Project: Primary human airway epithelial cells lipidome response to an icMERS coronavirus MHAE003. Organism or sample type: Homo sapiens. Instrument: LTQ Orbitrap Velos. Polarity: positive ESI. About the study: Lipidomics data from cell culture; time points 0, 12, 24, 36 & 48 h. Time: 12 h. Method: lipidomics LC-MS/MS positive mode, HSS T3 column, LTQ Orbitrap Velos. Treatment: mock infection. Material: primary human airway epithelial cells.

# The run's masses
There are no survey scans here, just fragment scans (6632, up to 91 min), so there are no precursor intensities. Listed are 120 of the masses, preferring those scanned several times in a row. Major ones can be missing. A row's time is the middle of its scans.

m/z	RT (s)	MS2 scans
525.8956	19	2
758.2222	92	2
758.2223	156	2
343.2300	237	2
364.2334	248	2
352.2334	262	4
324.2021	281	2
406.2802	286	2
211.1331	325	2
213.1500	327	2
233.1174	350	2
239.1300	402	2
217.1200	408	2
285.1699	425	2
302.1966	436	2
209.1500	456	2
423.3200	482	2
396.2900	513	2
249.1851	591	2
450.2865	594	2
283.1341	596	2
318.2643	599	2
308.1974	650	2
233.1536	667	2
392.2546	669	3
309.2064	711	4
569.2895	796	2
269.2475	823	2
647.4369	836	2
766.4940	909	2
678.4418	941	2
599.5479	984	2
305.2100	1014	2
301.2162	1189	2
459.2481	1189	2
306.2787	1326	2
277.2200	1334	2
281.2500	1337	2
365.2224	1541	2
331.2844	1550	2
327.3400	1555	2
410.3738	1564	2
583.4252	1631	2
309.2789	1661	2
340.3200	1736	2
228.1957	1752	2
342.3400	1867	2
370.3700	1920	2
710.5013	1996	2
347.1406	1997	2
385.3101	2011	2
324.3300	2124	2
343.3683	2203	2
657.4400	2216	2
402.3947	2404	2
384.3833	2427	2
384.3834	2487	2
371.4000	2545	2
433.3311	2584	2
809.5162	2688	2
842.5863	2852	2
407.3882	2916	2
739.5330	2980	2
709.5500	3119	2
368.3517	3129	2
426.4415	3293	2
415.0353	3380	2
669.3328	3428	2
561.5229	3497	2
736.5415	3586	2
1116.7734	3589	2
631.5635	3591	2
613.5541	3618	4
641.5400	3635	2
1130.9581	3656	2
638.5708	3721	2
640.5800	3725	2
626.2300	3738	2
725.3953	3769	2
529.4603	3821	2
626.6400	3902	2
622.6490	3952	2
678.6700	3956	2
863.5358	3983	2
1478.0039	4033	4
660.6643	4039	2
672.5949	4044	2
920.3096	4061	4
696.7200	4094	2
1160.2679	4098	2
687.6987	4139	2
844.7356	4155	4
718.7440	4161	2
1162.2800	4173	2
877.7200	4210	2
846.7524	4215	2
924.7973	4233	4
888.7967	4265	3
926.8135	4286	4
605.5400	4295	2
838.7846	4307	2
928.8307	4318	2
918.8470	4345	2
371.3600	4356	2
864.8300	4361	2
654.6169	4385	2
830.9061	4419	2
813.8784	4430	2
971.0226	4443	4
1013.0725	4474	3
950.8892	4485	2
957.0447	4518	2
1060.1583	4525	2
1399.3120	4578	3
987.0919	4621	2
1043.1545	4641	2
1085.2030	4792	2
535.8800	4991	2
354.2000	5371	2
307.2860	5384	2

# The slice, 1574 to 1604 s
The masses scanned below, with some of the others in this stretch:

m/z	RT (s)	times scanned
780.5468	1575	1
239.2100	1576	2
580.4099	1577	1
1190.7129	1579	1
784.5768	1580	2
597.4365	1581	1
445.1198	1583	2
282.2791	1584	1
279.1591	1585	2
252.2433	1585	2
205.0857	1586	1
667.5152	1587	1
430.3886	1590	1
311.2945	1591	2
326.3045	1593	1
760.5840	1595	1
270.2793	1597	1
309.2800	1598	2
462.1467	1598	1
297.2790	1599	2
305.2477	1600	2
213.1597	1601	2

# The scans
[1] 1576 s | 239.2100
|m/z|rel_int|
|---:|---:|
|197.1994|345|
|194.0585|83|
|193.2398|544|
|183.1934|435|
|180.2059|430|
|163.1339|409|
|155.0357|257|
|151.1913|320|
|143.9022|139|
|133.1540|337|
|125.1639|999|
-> The ion is C14H27N2O+. A better scan would help confirm this. Much of the strong signal is not assigned to this ion.

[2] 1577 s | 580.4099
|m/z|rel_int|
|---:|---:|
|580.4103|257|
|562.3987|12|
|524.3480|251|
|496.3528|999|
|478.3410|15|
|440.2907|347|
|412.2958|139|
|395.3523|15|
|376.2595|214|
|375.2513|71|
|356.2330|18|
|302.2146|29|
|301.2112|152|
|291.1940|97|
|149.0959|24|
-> Ion formula probably C35H54N3O4+. Confidence 0.61.
Peak assignments:
301.2112 C15H29N2O4+
375.2513 C23H35O4+
376.2595 C21H34N3O3+
412.2958 C25H38N3O2+ loss of C10H16O2
440.2907 C26H38N3O3+ loss of C9H16O
496.3528 C30H46N3O3+ loss of C5H8O
524.3480 C31H46N3O4+ loss of C4H8
580.4103 precursor

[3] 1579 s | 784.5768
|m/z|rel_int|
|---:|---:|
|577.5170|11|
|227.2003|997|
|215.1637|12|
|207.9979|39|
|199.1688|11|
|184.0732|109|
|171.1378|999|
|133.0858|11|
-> [M+NH4]+ of C40H78O13; probably CCCCCCCCCCCC(=O)OCCOCCOCCOCCOCCOCCOCCOCCOCCOCCOC(=O)CCCCCCC or a near isomer. Confidence 0.72.
Peak assignments:
171.1378 C10H19O2+
227.2003 C14H27O2+

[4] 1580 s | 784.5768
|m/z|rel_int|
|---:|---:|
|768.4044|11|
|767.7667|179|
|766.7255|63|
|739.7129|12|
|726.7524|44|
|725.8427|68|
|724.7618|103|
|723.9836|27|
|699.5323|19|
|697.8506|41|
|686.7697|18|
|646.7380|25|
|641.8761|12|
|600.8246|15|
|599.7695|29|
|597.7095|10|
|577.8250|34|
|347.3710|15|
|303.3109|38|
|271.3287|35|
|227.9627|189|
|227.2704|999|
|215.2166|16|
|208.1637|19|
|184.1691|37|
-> The ion is C40H82NO13+. A better scan would help confirm this. Much of the strong signal is not assigned to this ion.

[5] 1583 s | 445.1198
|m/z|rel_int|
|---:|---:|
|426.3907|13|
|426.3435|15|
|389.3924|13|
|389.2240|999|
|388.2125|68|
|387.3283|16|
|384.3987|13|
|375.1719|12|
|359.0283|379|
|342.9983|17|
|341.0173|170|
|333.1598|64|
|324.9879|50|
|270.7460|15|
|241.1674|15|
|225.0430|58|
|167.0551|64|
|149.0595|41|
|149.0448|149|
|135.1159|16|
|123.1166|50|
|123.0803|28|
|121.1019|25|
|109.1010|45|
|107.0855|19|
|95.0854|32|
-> Reads as siloxane background ion. Confidence 0.95.

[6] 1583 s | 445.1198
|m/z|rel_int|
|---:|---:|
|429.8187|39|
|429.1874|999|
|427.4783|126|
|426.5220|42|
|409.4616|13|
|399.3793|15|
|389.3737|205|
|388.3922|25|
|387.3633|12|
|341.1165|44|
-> Reads as siloxane background ion. A better scan would help confirm this. Confidence 0.93.

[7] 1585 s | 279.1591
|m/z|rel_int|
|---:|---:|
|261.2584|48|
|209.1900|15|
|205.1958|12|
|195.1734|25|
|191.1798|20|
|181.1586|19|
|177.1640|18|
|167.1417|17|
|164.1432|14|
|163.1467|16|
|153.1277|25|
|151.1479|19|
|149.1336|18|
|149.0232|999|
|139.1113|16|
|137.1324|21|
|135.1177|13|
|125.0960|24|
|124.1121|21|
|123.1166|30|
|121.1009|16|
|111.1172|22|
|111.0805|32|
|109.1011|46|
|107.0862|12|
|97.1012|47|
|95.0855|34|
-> Ion C16H23O4+, likely [M+H]+ of C16H22O4; structure open. Confidence 0.96.
Peak assignments:
97.1012 C7H13+ loss of C9H10O4
109.1011 C8H13+ loss of C8H10O4
149.0232 C8H5O3+ loss of C8H18O

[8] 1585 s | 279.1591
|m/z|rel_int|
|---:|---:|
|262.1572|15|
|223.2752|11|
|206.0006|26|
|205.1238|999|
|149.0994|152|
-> Ion C16H23O4+, likely [M+H]+ of C16H22O4; structure open. Confidence 0.82.
Peak assignments:
205.1238 C13H17O2+ loss of C3H6O2

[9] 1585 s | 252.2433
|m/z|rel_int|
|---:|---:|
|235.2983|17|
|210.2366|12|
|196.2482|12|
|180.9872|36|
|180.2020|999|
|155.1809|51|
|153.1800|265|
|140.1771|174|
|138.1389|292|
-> The ion is C15H30N3+. A better scan would help confirm this. Much of the strong signal is not assigned to this ion.

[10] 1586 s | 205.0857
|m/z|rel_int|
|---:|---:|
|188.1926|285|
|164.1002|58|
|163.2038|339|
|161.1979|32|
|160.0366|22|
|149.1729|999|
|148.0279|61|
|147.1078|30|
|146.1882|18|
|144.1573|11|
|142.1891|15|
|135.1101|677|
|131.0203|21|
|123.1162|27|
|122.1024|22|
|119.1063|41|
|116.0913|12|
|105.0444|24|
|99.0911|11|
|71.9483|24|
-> Ion formula probably C12H13O3+. A better scan would help confirm this. Much of the strong signal is not assigned to this ion.

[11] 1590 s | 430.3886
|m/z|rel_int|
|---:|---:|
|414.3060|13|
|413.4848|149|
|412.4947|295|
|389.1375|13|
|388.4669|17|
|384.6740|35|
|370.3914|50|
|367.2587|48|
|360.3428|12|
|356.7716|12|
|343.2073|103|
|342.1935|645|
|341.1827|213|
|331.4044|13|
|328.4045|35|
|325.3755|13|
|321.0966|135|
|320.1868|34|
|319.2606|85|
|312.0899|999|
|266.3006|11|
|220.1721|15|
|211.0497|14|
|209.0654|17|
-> Ion formula probably C25H52NO4+. A better scan would help confirm this. Much of the strong signal is not assigned to this ion.

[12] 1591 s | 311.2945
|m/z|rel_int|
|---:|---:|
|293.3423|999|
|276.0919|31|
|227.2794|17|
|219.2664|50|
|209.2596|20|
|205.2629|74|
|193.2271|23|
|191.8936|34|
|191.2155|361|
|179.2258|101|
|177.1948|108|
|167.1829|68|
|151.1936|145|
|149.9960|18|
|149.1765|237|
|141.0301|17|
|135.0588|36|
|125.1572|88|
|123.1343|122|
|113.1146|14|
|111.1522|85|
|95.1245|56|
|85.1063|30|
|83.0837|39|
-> Ion formula probably C20H39O2+. Much of the strong signal is not assigned to this ion.

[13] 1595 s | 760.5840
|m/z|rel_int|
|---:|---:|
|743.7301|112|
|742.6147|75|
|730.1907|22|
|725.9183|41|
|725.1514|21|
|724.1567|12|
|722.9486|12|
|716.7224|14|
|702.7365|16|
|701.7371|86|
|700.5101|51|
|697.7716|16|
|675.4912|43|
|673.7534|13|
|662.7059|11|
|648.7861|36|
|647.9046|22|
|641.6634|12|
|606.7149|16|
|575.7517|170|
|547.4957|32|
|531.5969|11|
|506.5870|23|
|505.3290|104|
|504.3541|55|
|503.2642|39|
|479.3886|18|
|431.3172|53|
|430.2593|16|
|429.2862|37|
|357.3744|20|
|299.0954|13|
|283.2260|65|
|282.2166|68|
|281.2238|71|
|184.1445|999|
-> Ion formula probably C42H83NO8P+. Confidence 0.83.
Peak assignments:
281.2238 C14H34O3P+
283.2260 C17H31O3+
505.3290 C26H50O7P+
675.4912 C37H72O8P+ loss of C5H11N

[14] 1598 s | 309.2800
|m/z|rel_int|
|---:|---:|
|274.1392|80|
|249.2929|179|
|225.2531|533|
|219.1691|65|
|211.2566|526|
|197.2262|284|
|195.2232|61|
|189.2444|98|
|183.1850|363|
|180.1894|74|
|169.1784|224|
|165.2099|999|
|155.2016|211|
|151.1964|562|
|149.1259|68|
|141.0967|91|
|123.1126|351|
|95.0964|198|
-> The ion is C20H37O2+. A better scan would help confirm this. Much of the strong signal is not assigned to this ion.

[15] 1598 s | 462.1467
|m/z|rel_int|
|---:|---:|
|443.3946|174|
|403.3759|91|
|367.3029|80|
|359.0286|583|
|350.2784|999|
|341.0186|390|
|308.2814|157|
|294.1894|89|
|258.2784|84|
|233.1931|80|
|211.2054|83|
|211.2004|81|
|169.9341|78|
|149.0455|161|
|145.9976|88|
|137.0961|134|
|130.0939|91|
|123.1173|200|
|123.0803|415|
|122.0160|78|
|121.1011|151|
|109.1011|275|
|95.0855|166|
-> Ion C22H30ClNNaO4S+, likely [M+Na]+ of C22H30ClNO4S; structure open.

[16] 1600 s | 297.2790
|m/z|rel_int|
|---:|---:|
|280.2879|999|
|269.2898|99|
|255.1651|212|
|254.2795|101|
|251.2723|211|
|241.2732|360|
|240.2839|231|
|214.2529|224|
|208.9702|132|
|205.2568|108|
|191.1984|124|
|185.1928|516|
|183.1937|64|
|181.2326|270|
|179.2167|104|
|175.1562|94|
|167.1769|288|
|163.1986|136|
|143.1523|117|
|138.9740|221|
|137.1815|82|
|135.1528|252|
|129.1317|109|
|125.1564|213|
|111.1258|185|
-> The ion is C19H37O2+. A better scan would help confirm this.

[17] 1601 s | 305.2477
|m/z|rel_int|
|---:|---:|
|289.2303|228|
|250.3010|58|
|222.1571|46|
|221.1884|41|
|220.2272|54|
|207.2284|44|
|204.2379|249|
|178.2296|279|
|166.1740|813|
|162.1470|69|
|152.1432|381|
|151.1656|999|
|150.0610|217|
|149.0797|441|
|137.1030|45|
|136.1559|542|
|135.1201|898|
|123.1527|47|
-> The ion is C20H33O2+. A better scan would help confirm this. Much of the strong signal is not assigned to this ion.

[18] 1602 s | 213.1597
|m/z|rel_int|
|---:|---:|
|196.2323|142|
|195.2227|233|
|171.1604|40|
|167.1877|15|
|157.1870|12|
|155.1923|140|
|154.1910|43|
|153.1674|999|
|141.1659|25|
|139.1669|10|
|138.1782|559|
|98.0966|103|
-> The ion is C11H21N2O2+. A better scan would help confirm this. Much of the strong signal is not assigned to this ion.

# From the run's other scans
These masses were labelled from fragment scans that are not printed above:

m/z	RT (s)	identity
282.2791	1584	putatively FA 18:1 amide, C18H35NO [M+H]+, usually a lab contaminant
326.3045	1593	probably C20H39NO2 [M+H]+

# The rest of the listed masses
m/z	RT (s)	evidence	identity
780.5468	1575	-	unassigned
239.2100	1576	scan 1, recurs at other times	probably C14H27N2O+ (the spectrum may be mixed) (perhaps background, or a peak's tail)
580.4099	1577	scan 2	tentatively C35H54N3O4+
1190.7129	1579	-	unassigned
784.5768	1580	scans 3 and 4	likely CCCCCCCCCCCC(=O)OCCOCCOCCOCCOCCOCCOCCOCCOCCOCCOC(=O)CCCCCCC or an isomer, C40H78O13 [M+NH4]+, usually a lab contaminant
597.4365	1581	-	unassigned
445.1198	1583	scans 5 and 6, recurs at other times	probably a siloxane background ion (perhaps background, or a peak's tail)
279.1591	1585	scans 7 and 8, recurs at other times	probably C16H22O4 [M+H]+ (perhaps background, or a peak's tail)
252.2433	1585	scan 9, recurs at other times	probably C15H30N3+ (the spectrum may be mixed) (perhaps background, or a peak's tail)
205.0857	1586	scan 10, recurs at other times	tentatively C12H13O3+ (the spectrum may be mixed) (perhaps background, or a peak's tail)
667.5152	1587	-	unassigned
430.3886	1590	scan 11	tentatively C25H52NO4+ (the spectrum may be mixed)
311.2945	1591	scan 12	tentatively C20H39O2+ (the spectrum may be mixed)
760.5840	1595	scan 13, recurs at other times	tentatively C42H83NO8P+ (perhaps background, or a peak's tail)
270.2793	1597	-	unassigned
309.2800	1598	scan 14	probably C20H37O2+ (the spectrum may be mixed)
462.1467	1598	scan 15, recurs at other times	probably C22H30ClNO4S [M+Na]+ (perhaps background, or a peak's tail)
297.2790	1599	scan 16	probably C19H37O2+
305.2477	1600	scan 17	probably C20H33O2+ (the spectrum may be mixed)
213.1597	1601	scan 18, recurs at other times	probably C11H21N2O2+ (the spectrum may be mixed) (perhaps background, or a peak's tail)